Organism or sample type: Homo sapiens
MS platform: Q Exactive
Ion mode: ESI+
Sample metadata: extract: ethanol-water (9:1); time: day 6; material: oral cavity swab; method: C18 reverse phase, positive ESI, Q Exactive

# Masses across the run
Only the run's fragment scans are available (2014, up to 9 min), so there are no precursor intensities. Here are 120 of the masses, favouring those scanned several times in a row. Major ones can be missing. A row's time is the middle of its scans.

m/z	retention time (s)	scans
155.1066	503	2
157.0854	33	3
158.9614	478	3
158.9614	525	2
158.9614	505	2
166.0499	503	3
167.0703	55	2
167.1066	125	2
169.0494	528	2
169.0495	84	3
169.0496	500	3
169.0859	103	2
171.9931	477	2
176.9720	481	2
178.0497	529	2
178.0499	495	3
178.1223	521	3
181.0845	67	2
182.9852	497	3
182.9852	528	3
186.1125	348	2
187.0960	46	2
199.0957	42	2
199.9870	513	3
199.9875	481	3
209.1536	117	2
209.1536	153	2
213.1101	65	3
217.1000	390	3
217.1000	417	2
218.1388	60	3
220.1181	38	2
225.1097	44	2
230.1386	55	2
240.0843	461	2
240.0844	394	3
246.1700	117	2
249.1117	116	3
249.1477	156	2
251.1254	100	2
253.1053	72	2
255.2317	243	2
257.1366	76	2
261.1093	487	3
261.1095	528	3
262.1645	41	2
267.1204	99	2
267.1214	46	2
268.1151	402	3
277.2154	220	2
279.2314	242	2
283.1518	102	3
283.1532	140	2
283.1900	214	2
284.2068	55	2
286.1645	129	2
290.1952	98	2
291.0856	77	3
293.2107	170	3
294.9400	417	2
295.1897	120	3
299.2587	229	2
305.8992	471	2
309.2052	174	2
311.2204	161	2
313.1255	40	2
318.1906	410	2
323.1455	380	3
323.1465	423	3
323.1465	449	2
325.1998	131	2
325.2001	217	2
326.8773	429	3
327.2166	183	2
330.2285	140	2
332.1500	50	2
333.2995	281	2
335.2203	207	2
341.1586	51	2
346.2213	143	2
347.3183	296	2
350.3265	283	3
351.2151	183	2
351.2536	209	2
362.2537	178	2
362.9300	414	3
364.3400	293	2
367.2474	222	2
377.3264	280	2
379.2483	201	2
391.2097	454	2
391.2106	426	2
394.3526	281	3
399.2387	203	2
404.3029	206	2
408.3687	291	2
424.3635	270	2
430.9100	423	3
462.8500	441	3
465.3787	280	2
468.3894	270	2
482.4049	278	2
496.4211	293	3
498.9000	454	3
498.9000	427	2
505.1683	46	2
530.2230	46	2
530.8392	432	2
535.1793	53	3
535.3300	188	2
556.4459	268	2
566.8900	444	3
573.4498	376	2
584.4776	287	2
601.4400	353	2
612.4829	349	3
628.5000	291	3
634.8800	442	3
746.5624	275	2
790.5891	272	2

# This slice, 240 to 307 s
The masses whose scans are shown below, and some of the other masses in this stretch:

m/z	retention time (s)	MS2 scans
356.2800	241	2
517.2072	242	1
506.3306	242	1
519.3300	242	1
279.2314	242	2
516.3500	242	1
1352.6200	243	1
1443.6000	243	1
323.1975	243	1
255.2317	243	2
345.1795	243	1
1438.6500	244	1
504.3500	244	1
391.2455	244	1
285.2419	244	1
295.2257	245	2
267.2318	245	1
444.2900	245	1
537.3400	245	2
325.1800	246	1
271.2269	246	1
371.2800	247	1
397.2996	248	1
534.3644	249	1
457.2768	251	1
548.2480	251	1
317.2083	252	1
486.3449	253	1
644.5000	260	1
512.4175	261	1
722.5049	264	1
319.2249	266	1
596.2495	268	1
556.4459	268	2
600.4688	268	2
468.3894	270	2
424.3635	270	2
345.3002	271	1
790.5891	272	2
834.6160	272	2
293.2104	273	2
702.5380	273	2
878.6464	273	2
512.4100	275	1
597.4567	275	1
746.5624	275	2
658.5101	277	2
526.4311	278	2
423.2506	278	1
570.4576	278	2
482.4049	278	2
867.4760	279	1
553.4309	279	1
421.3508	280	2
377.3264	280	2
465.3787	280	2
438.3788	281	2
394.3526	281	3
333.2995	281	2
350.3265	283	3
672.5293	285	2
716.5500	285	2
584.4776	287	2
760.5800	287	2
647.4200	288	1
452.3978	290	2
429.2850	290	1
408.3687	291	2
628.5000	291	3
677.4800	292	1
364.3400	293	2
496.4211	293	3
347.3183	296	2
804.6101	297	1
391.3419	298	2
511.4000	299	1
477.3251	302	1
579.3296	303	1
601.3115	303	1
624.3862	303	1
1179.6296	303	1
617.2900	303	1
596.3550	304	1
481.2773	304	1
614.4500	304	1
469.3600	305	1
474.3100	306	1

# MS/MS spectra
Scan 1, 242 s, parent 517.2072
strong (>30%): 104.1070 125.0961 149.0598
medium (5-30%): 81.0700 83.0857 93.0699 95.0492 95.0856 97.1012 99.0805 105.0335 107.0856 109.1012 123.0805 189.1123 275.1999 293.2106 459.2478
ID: Low-mass fragments fit 109.1012 C8H13+, 107.0856 C8H11+, 104.1070 C5H14NO+, 97.1012 C7H13+, 95.0856 C7H11+, 93.0699 C7H9+, 83.0857 C6H11+, 81.0700 C6H9+. Possible markers: 104.1070 (choline). No formula scored well. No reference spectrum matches.

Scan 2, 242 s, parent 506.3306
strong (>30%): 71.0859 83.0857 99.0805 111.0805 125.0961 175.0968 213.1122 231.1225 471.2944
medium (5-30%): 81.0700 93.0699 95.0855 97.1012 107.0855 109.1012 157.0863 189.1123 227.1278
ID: Tentative composition C25H48NO9+. Estimated probability 0.59.
Peak assignments:
  471.2944 = C25H43O8+ (H2O + NH3 lost)
  231.1225 = C11H19O5+
  227.1278 = C12H19O4+
  213.1122 = C11H17O4+
  189.1123 = C9H17O4+
  175.0968 = C8H15O4+
  157.0863 = C8H13O3+
  111.0805 = C7H11O+
  109.1012 = C8H13+
  107.0855 = C8H11+
  99.0805 = C6H11O+
  97.1012 = C7H13+
  95.0855 = C7H11+
  93.0699 = C7H9+
  83.0857 = C6H11+
  81.0700 = C6H9+
  71.0859 = C5H11+

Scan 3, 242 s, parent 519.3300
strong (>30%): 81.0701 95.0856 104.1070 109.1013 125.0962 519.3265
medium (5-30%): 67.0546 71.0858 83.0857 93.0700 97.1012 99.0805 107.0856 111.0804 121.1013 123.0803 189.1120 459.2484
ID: Low-mass fragments fit 109.1013 C8H13+, 107.0856 C8H11+, 104.1070 C5H14NO+, 97.1012 C7H13+, 95.0856 C7H11+, 93.0700 C7H9+, 83.0857 C6H11+, 81.0701 C6H9+, 71.0858 C5H11+, 67.0546 C5H7+. Possible markers: 104.1070 (choline). No formula scored well. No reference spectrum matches.

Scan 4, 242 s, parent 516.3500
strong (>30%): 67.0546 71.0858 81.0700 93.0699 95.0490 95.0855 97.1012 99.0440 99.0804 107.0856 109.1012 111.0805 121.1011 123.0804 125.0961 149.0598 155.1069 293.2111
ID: Tentative composition C27H50NO8+. Another ion of the same compound would help confirm this. Estimated probability 0.65.
Peak assignments:
  293.2111 = C18H29O3+
  155.1069 = C9H15O2+
  149.0598 = C9H9O2+
  111.0805 = C7H11O+
  109.1012 = C8H13+
  107.0856 = C8H11+
  99.0804 = C6H11O+
  99.0440 = C5H7O2+
  97.1012 = C7H13+
  95.0855 = C7H11+
  95.0490 = C6H7O+
  93.0699 = C7H9+
  81.0700 = C6H9+
  71.0858 = C5H11+
  67.0546 = C5H7+

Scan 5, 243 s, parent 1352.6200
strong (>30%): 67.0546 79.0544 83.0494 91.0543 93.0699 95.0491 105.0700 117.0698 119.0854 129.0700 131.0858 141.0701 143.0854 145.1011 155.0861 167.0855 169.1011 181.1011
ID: Low-mass fragments fit 169.1011 C13H13+, 155.0861 C12H11+, 145.1011 C11H13+, 143.0854 C11H11+, 141.0701 C11H9+, 131.0858 C10H11+, 129.0700 C10H9+, 119.0854 C9H11+, 117.0698 C9H9+, 105.0700 C8H9+, 93.0699 C7H9+, 91.0543 C7H7+, 79.0544 C6H7+, 67.0546 C5H7+. Possible markers: 91.0543 (benzyl or tropylium). No formula scored well. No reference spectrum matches.

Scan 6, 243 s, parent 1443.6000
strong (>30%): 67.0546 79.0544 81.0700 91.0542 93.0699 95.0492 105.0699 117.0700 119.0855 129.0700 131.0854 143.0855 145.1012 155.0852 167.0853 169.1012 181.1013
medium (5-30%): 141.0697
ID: Low-mass fragments fit 169.1012 C13H13+, 155.0852 C12H11+, 145.1012 C11H13+, 143.0855 C11H11+, 141.0697 C11H9+, 131.0854 C10H11+, 129.0700 C10H9+, 119.0855 C9H11+, 117.0700 C9H9+, 105.0699 C8H9+, 93.0699 C7H9+, 91.0542 C7H7+, 81.0700 C6H9+, 79.0544 C6H7+, 67.0546 C5H7+. Possible markers: 91.0542 (benzyl or tropylium). No formula scored well. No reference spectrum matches.

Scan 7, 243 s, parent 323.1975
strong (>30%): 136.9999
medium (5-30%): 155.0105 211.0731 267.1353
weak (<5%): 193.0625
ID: Ion formula C17H32KO3+; adduct and structure open. Another ion of the same compound would help confirm this. Estimated probability 0.92.
Peak assignments:
  267.1353 = C13H24KO3+ (C4H8 lost)
  211.0731 = C9H16KO3+
  193.0625 = C9H14KO2+
  155.0105 = C5H8KO3+
  136.9999 = C5H6KO2+

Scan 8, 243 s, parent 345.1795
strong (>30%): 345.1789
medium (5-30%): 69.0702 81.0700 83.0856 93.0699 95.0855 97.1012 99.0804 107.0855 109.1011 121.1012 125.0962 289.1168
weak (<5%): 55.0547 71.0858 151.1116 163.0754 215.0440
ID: Losses from the precursor: C4H8 to 289.1168. Low-mass fragments fit 109.1011 C8H13+, 107.0855 C8H11+, 97.1012 C7H13+, 95.0855 C7H11+, 93.0699 C7H9+, 83.0856 C6H11+, 81.0700 C6H9+, 71.0858 C5H11+, 69.0702 C5H9+, 55.0547 C4H7+. Formula candidates: C19H25N2O4+, score 0.25. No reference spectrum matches.

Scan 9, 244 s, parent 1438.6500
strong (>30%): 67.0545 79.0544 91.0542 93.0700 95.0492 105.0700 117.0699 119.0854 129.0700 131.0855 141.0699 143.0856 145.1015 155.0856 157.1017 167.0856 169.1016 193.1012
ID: Low-mass fragments fit 169.1016 C13H13+, 157.1017 C12H13+, 155.0856 C12H11+, 145.1015 C11H13+, 143.0856 C11H11+, 141.0699 C11H9+, 131.0855 C10H11+, 129.0700 C10H9+, 119.0854 C9H11+, 117.0699 C9H9+, 105.0700 C8H9+, 93.0700 C7H9+, 91.0542 C7H7+, 79.0544 C6H7+, 67.0545 C5H7+. Possible markers: 91.0542 (benzyl or tropylium). No formula scored well. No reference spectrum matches.

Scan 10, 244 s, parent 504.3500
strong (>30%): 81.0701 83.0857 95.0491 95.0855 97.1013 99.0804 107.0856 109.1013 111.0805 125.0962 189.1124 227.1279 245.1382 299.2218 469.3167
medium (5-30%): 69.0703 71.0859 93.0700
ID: Tentative composition C26H50NO8+.
Peak assignments:
  469.3167 = C26H45O7+ (H2O + NH3 lost)
  299.2218 = C17H31O4+
  245.1382 = C12H21O5+
  227.1279 = C12H19O4+
  189.1124 = C9H17O4+
  111.0805 = C7H11O+
  109.1013 = C8H13+
  107.0856 = C8H11+
  99.0804 = C6H11O+
  97.1013 = C7H13+
  95.0855 = C7H11+
  95.0491 = C6H7O+
  93.0700 = C7H9+
  83.0857 = C6H11+
  81.0701 = C6H9+
  71.0859 = C5H11+
  69.0703 = C5H9+

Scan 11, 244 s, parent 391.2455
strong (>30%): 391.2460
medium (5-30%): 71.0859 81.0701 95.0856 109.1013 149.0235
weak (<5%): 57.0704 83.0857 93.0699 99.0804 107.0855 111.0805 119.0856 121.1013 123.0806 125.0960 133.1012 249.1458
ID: Likely formula C21H36O5 ([M+Na]+, ion C21H36NaO5+). Estimated probability 0.79.
Peak assignments:
  391.2460 = C21H36NaO5+ (precursor)
  249.1458 = C13H22NaO3+
  149.0235 = C8H5O3+
  119.0856 = C9H11+
  111.0805 = C7H11O+
  109.1013 = C8H13+
  107.0855 = C8H11+
  99.0804 = C6H11O+
  95.0856 = C7H11+
  93.0699 = C7H9+
  83.0857 = C6H11+
  81.0701 = C6H9+
  71.0859 = C5H11+
  57.0704 = C4H9+

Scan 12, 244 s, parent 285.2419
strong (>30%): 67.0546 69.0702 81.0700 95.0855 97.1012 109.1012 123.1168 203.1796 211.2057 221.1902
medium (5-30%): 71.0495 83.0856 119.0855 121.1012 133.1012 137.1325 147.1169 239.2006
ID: Likely formula C17H32O3 ([M+H]+, ion C17H33O3+). Estimated probability 0.75.
Peak assignments:
  239.2006 = C15H27O2+ (C2H6O lost)
  221.1902 = C15H25O+
  211.2057 = C14H27O+ (C3H6O2 lost)
  203.1796 = C15H23+
  147.1169 = C11H15+
  137.1325 = C10H17+
  123.1168 = C9H15+
  119.0855 = C9H11+
  109.1012 = C8H13+
  97.1012 = C7H13+
  95.0855 = C7H11+
  83.0856 = C6H11+
  81.0700 = C6H9+
  71.0495 = C4H7O+
  69.0702 = C5H9+
  67.0546 = C5H7+

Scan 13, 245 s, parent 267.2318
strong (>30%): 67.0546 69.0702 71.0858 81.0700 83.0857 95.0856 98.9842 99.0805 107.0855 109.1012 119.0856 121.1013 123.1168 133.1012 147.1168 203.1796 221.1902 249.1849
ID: Likely formula C17H30O2 ([M+H]+, ion C17H31O2+). Estimated probability 0.74.
Peak assignments:
  221.1902 = C15H25O+ (C2H6O lost)
  203.1796 = C15H23+
  123.1168 = C9H15+
  119.0856 = C9H11+
  109.1012 = C8H13+
  107.0855 = C8H11+
  99.0805 = C6H11O+
  95.0856 = C7H11+
  83.0857 = C6H11+
  81.0700 = C6H9+
  71.0858 = C5H11+
  69.0702 = C5H9+
  67.0546 = C5H7+

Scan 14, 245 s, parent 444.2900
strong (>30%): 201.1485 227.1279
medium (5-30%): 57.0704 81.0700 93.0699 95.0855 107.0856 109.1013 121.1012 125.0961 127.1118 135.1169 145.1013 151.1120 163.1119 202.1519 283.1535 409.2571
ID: Low-mass fragments fit 145.1013 C11H13+, 135.1169 C10H15+, 109.1013 C8H13+, 107.0856 C8H11+, 95.0855 C7H11+, 93.0699 C7H9+, 81.0700 C6H9+, 57.0704 C4H9+. No formula scored well. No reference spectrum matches.

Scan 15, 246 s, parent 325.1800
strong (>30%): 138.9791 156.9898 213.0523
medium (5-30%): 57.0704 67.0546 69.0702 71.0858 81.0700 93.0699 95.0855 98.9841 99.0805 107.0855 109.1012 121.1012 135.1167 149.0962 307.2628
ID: Reads as metal adduct ion. Estimated probability 0.69.

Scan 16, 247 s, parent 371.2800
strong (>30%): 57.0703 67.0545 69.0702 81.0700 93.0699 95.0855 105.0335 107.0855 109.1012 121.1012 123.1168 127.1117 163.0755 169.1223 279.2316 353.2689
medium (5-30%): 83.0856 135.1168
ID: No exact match. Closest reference: FA 18:1;O2 ([M+H]+ 315.2530), shifted by +56.0262 (+C3H4O). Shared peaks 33, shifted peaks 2. Ion C21H39O5+, neutral C21H38O5. Treat the relationship as a lead only.
Peak assignments:
  279.2316 = C18H31O2+ (C3H8O3 lost)
  169.1223 = C10H17O2+
  135.1168 = C10H15+
  127.1117 = C8H15O+
  123.1168 = C9H15+
  109.1012 = C8H13+
  107.0855 = C8H11+
  105.0335 = C7H5O+
  95.0855 = C7H11+
  93.0699 = C7H9+
  83.0856 = C6H11+
  81.0700 = C6H9+
  69.0702 = C5H9+
  67.0545 = C5H7+
  57.0703 = C4H9+

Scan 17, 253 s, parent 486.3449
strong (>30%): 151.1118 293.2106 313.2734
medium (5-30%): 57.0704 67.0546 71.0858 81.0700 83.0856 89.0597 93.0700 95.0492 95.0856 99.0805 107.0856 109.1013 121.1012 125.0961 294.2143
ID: Low-mass fragments fit 109.1013 C8H13+, 107.0856 C8H11+, 95.0856 C7H11+, 93.0700 C7H9+, 89.0597 C4H9O2+, 83.0856 C6H11+, 81.0700 C6H9+, 71.0858 C5H11+, 67.0546 C5H7+, 57.0704 C4H9+. Possible markers: 89.0597 (polyethylene glycol unit). Formula candidates: C26H48NO7+, score 0.15. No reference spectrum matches.

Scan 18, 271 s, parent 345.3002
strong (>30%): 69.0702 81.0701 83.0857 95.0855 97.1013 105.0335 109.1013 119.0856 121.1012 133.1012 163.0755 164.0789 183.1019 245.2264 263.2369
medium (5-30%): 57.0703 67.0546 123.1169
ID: Likely formula C20H40O4 ([M+H]+, ion C20H41O4+). Estimated probability 0.98. Likely class: Fatty Acyls.
Peak assignments:
  263.2369 = C18H31O+
  245.2264 = C18H29+
  123.1169 = C9H15+
  119.0856 = C9H11+
  109.1013 = C8H13+
  97.1013 = C7H13+
  95.0855 = C7H11+
  83.0857 = C6H11+
  81.0701 = C6H9+
  69.0702 = C5H9+
  67.0546 = C5H7+
  57.0703 = C4H9+
Possible structures for C20H40O4 [M+H]+ (probability):
  ethyl 10,18-dihydroxyoctadecanoate, CCOC(=O)CCCCCCCCC(O)CCCCCCCCO (0.09)
  ethyl 9,18-dihydroxyoctadecanoate, CCOC(=O)CCCCCCCC(O)CCCCCCCCCO (0.07)
  none of these (0.84)

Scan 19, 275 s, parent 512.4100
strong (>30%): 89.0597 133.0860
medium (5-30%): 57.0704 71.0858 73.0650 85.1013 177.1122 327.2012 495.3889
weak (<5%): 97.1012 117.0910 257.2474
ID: [M+NH4]+ of C26H54O8; a weak lead is Dodecylheptaglycol, CCCCCCCCCCCCOCCOCCOCCOCCOCCOCCOCCO or something close to it. Estimated probability 0.54. Likely class: Organooxygen compounds.
Peak assignments:
  495.3889 = C26H55O8+ (NH3 lost)
  327.2012 = C14H31O8+
  257.2474 = C16H33O2+
  177.1122 = C8H17O4+
  117.0910 = C6H13O2+
  97.1012 = C7H13+
  89.0597 = C4H9O2+
  85.1013 = C6H13+
  73.0650 = C4H9O+
  71.0858 = C5H11+
  57.0704 = C4H9+

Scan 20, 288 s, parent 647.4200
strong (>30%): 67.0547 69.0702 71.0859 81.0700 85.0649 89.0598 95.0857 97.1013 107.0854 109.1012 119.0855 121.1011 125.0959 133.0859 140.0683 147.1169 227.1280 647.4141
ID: Low-mass fragments fit 147.1169 C11H15+, 119.0855 C9H11+, 109.1012 C8H13+, 107.0854 C8H11+, 97.1013 C7H13+, 95.0857 C7H11+, 89.0598 C4H9O2+, 81.0700 C6H9+, 71.0859 C5H11+, 69.0702 C5H9+, 67.0547 C5H7+. Possible markers: 89.0598 (polyethylene glycol unit). Formula candidates: C30H63O14+, score 0.30. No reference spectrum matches.

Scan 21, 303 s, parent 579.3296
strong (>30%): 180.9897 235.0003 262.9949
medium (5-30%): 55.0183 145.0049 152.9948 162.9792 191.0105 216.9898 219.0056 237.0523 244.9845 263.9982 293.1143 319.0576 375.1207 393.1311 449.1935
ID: Tentative composition C28H52O10P+. Estimated probability 0.67.
Peak assignments:
  449.1935 = C20H34O9P+
  393.1311 = C16H26O9P+
  293.1143 = C12H22O6P+
  262.9949 = C8H8O8P+
  244.9845 = C8H6O7P+
  237.0523 = C8H14O6P+
  235.0003 = C7H8O7P+
  219.0056 = C7H8O6P+
  216.9898 = C7H6O6P+
  191.0105 = C6H8O5P+
  180.9897 = C4H6O6P+
  162.9792 = C4H4O5P+
  152.9948 = C3H6O5P+
  145.0049 = C5H6O3P+
  55.0183 = C3H3O+

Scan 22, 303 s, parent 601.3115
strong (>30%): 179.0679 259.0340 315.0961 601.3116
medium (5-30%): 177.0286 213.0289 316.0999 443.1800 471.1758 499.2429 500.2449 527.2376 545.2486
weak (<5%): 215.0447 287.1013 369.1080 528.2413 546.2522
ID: Likely formula C28H51O10P ([M+Na]+, ion C28H51NaO10P+). Estimated probability 0.84.
Peak assignments:
  601.3116 = C28H51NaO10P+ (precursor)
  545.2486 = C24H43NaO10P+ (C4H8 lost)
  527.2376 = C24H41NaO9P+ (C4H10O lost)
  471.1758 = C20H33NaO9P+
  443.1800 = C19H33NaO8P+
  369.1080 = C15H23NaO7P+
  315.0961 = C12H21NaO6P+
  287.1013 = C11H21NaO5P+
  259.0340 = C8H13NaO6P+
  215.0447 = C7H13NaO4P+
  213.0289 = C7H11NaO4P+
  179.0679 = C8H12NaO3+
  177.0286 = C4H11NaO4P+

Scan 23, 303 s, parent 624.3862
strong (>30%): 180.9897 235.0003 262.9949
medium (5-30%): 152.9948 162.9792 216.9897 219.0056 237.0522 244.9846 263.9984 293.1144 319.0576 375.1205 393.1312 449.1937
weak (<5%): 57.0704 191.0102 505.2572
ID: Tentative composition C30H59NO10P+. Estimated probability 0.67.
Peak assignments:
  319.0576 = C12H16O8P+
  293.1144 = C12H22O6P+
  262.9949 = C8H8O8P+
  244.9846 = C8H6O7P+
  237.0522 = C8H14O6P+
  235.0003 = C7H8O7P+
  219.0056 = C7H8O6P+
  216.9897 = C7H6O6P+
  191.0102 = C6H8O5P+
  180.9897 = C4H6O6P+
  162.9792 = C4H4O5P+
  152.9948 = C3H6O5P+
  57.0704 = C4H9+

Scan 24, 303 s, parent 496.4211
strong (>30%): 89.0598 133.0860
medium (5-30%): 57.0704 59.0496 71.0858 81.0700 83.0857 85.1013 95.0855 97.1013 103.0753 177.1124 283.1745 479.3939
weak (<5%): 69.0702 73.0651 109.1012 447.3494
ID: [M+NH4]+ of C26H54O7; a weak lead is 3,6,9,12,15,18-Hexaoxadotriacontan-1-ol, CCCCCCCCCCCCCCOCCOCCOCCOCCOCCOCCO or something close to it. Estimated probability 0.56. Likely class: Organooxygen compounds.
Peak assignments:
  479.3939 = C26H55O7+ (NH3 lost)
  283.1745 = C12H27O7+
  109.1012 = C8H13+
  103.0753 = C5H11O2+
  97.1013 = C7H13+
  95.0855 = C7H11+
  85.1013 = C6H13+
  83.0857 = C6H11+
  81.0700 = C6H9+
  73.0651 = C4H9O+
  71.0858 = C5H11+
  69.0702 = C5H9+
  59.0496 = C3H7O+
  57.0704 = C4H9+

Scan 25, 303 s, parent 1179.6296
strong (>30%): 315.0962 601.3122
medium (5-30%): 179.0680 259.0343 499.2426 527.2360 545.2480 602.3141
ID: Elutes with scan 22, and together they fit one molecule, C28H51O10P, as [M+Na]+ there and [2M+Na]+ here. The ion is then C56H102NaO20P2+.

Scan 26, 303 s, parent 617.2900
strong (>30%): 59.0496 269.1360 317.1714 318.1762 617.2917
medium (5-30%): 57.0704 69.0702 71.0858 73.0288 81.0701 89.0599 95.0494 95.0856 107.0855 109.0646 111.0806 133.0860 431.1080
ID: Comes out with scan 22, and together they fit one molecule, C28H51O10P, as [M+Na]+ there and [M+K]+ here. Without that clue: Low-mass fragments fit 107.0855 C8H11+, 95.0856 C7H11+, 89.0599 C4H9O2+, 81.0701 C6H9+, 73.0288 C3H5O2+, 71.0858 C5H11+, 69.0702 C5H9+, 59.0496 C3H7O+, 57.0704 C4H9+. Possible markers: 89.0599 (polyethylene glycol unit). No formula scored well. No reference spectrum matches.

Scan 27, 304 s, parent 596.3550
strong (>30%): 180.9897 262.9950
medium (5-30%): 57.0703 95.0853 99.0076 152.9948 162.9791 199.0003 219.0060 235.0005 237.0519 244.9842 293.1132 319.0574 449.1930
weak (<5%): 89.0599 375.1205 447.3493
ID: Appears at about the same time as scan 22, and the two masses fit one molecule, C28H51O10P, as [M+Na]+ there and [M+NH4]+ here. That would make the ion C28H55NO10P+.
Peak assignments:
  319.0574 = C12H16O8P+
  293.1132 = C12H22O6P+
  262.9950 = C8H8O8P+
  244.9842 = C8H6O7P+
  237.0519 = C8H14O6P+
  235.0005 = C7H8O7P+
  199.0003 = C4H8O7P+
  180.9897 = C4H6O6P+
  162.9791 = C4H4O5P+
  152.9948 = C3H6O5P+
  99.0076 = C4H3O3+
  95.0853 = C7H11+
  89.0599 = C4H9O2+
  57.0703 = C4H9+
Possible structures for C28H51O10P [M+NH4]+ (probability):
  CCCCOC(=O)CC(C(=O)OCCCC)P(=O)(OCCCC)C(CC(=O)OCCCC)C(=O)OCCCC (in silico) (0.16)
  none of these (0.84)

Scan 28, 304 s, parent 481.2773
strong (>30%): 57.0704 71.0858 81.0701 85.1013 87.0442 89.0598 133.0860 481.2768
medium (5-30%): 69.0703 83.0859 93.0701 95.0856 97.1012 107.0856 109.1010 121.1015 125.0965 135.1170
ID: Likely formula C24H42O8 ([M+Na]+, ion C24H42NaO8+). Estimated probability 0.86. Likely class: Carboxylic acids and derivatives. Another ion of the same compound would help confirm this.
Peak assignments:
  481.2768 = C24H42NaO8+ (precursor)
  135.1170 = C10H15+
  109.1010 = C8H13+
  107.0856 = C8H11+
  97.1012 = C7H13+
  95.0856 = C7H11+
  93.0701 = C7H9+
  89.0598 = C4H9O2+
  87.0442 = C4H7O2+
  85.1013 = C6H13+
  83.0859 = C6H11+
  81.0701 = C6H9+
  71.0858 = C5H11+
  69.0703 = C5H9+
  57.0704 = C4H9+

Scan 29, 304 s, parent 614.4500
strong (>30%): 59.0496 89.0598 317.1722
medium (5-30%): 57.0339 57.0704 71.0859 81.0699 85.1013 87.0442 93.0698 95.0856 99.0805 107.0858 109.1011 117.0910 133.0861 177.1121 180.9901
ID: Tentative composition C32H66NNaO6P+. Another ion of the same compound would help confirm this. Estimated probability 0.57.
Peak assignments:
  117.0910 = C6H13O2+
  109.1011 = C8H13+
  107.0858 = C8H11+
  99.0805 = C6H11O+
  95.0856 = C7H11+
  93.0698 = C7H9+
  87.0442 = C4H7O2+
  85.1013 = C6H13+
  81.0699 = C6H9+
  71.0859 = C5H11+
  59.0496 = C3H7O+
  57.0704 = C4H9+
  57.0339 = C3H5O+

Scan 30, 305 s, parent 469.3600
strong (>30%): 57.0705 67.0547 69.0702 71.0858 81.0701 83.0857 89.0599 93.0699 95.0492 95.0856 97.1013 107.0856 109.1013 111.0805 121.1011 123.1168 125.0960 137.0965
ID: Low-mass fragments fit 123.1168 C9H15+, 109.1013 C8H13+, 107.0856 C8H11+, 97.1013 C7H13+, 95.0856 C7H11+, 93.0699 C7H9+, 89.0599 C4H9O2+, 83.0857 C6H11+, 81.0701 C6H9+, 71.0858 C5H11+, 69.0702 C5H9+, 67.0547 C5H7+, 57.0705 C4H9+. Possible markers: 89.0599 (polyethylene glycol unit). No formula scored well. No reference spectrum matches.

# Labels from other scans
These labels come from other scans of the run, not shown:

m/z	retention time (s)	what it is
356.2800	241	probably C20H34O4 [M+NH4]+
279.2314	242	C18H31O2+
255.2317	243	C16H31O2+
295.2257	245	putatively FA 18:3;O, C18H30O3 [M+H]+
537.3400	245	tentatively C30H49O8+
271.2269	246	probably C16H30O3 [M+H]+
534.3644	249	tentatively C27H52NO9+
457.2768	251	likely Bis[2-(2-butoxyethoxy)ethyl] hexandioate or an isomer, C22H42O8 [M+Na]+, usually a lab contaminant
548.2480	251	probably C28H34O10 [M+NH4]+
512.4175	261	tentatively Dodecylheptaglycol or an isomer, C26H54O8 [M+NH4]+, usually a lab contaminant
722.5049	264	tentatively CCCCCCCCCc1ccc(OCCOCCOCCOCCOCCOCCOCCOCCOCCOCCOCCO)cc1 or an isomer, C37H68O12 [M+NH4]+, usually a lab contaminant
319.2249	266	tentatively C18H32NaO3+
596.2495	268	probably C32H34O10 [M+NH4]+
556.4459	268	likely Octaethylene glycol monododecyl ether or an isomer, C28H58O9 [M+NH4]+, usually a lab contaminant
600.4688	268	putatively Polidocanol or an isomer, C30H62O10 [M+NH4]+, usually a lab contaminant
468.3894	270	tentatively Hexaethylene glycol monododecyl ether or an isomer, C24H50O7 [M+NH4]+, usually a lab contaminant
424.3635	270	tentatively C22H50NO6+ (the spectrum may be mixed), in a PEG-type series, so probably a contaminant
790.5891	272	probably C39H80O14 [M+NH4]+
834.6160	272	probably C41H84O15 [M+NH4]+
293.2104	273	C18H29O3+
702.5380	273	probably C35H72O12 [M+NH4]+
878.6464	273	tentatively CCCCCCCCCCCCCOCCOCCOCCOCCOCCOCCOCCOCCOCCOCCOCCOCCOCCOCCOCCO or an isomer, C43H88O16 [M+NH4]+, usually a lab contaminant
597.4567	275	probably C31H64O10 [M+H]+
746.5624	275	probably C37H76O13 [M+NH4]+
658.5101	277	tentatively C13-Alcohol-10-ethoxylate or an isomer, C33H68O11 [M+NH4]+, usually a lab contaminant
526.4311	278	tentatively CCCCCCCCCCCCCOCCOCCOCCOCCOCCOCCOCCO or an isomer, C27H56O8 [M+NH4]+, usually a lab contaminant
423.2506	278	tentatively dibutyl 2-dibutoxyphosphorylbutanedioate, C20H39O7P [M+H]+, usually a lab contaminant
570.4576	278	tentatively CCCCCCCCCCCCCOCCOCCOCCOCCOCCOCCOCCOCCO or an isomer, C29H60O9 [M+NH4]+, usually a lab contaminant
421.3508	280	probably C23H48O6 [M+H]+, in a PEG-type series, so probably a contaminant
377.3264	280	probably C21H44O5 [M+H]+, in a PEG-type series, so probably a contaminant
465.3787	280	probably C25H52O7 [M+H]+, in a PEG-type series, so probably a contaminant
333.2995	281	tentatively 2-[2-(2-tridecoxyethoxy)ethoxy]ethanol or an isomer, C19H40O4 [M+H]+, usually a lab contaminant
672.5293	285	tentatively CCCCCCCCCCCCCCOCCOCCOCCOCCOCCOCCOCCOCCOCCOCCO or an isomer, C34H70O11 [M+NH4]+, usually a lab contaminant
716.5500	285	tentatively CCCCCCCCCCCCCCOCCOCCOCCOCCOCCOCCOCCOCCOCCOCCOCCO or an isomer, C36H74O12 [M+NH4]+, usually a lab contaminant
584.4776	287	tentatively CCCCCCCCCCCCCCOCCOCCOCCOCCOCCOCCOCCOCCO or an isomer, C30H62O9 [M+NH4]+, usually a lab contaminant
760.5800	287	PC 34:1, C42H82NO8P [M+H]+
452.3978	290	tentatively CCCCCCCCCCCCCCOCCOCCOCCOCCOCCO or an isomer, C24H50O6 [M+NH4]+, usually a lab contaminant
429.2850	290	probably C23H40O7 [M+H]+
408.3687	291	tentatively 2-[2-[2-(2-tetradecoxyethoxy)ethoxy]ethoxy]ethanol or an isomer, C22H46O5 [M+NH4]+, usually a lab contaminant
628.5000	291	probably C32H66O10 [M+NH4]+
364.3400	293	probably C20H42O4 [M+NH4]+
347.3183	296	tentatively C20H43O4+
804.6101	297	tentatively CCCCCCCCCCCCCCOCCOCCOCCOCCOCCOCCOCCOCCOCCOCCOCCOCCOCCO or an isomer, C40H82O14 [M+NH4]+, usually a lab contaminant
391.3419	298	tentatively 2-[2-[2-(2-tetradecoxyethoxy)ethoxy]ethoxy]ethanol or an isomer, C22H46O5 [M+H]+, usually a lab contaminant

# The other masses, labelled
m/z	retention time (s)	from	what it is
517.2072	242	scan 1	unknown
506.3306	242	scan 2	tentatively C25H48NO9+
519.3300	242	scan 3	unknown
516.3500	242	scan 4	tentatively C27H50NO8+
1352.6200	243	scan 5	unknown
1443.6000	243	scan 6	unknown
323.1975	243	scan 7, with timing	probably [M+K]+ of the molecule that gives 285.2419 (C17H32O3)
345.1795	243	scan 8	unknown
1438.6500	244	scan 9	unknown
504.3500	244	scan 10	tentatively C26H50NO8+
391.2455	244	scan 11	probably C21H36O5 [M+Na]+
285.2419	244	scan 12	probably C17H32O3 [M+H]+
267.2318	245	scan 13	probably C17H30O2 [M+H]+
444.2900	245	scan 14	unknown
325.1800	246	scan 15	probably a metal adduct ion
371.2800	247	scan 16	probably C21H38O5 [M+H]+
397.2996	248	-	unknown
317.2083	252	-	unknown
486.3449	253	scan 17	unknown
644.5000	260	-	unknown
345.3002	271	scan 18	probably C20H40O4 [M+H]+
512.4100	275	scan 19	tentatively Dodecylheptaglycol or an isomer, C26H54O8 [M+NH4]+, usually a lab contaminant
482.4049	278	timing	probably [M+NH4]+ of the molecule that gives 465.3787 (C25H52O7), in a PEG-type series, so probably a contaminant
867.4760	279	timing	probably [2M+Na]+ of the molecule that gives 423.2506 (tentatively dibutyl 2-dibutoxyphosphorylbutanedioate), usually a lab contaminant
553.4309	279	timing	probably [M+H]+ of the molecule that gives 570.4576 (tentatively CCCCCCCCCCCCCOCCOCCOCCOCCOCCOCCOCCOCCO or an isomer), usually a lab contaminant
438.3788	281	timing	probably [M+NH4]+ of the molecule that gives 421.3508 (C23H48O6), in a PEG-type series, so probably a contaminant
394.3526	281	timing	probably [M+NH4]+ of the molecule that gives 377.3264 (C21H44O5), in a PEG-type series, so probably a contaminant
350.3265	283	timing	probably [M+NH4]+ of the molecule that gives 333.2995 (tentatively 2-[2-(2-tridecoxyethoxy)ethoxy]ethanol or an isomer), usually a lab contaminant
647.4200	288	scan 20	unknown
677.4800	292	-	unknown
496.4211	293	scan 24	tentatively 3,6,9,12,15,18-Hexaoxadotriacontan-1-ol or an isomer, C26H54O7 [M+NH4]+, usually a lab contaminant
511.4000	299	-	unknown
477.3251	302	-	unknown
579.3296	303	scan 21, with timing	probably [M+H]+ of the molecule that gives 596.3550 (C28H51O10P)
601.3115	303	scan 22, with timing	probably [M+Na]+ of the molecule that gives 596.3550 (C28H51O10P)
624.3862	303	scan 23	tentatively C30H59NO10P+
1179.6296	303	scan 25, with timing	probably [2M+Na]+ of the molecule that gives 596.3550 (C28H51O10P)
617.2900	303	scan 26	unknown
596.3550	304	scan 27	probably C28H51O10P [M+NH4]+
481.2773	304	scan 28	probably C24H42O8 [M+Na]+
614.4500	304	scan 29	tentatively C32H66NNaO6P+
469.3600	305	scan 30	unknown
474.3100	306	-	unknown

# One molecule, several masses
- At 244 s, 2 masses probably come from one molecule, C17H32O3: 285.2419 [M+H]+ and 323.1975 [M+K]+.
- At 278 s, 2 masses probably come from one molecule, tentatively dibutyl 2-dibutoxyphosphorylbutanedioate (C20H39O7P), usually a lab contaminant: 423.2506 [M+H]+ and 867.4760 [2M+Na]+.
- At 278 s, 2 masses probably come from one molecule, tentatively CCCCCCCCCCCCCOCCOCCOCCOCCOCCOCCOCCOCCO or an isomer (C29H60O9), usually a lab contaminant: 570.4576 [M+NH4]+ and 553.4309 [M+H]+.
- At 280 s, 2 masses probably come from one molecule, C23H48O6, in a PEG-type series, so probably a contaminant: 421.3508 [M+H]+ and 438.3788 [M+NH4]+.
- At 280 s, 2 masses probably come from one molecule, C21H44O5, in a PEG-type series, so probably a contaminant: 377.3264 [M+H]+ and 394.3526 [M+NH4]+.
- At 280 s, 2 masses probably come from one molecule, C25H52O7, in a PEG-type series, so probably a contaminant: 465.3787 [M+H]+ and 482.4049 [M+NH4]+.
- At 281 s, 2 masses probably come from one molecule, tentatively 2-[2-(2-tridecoxyethoxy)ethoxy]ethanol or an isomer (C19H40O4), usually a lab contaminant: 333.2995 [M+H]+ and 350.3265 [M+NH4]+.
- At 304 s, 4 masses probably come from one molecule, C28H51O10P: 596.3550 [M+NH4]+, 579.3296 [M+H]+, 601.3115 [M+Na]+ and 1179.6296 [2M+Na]+.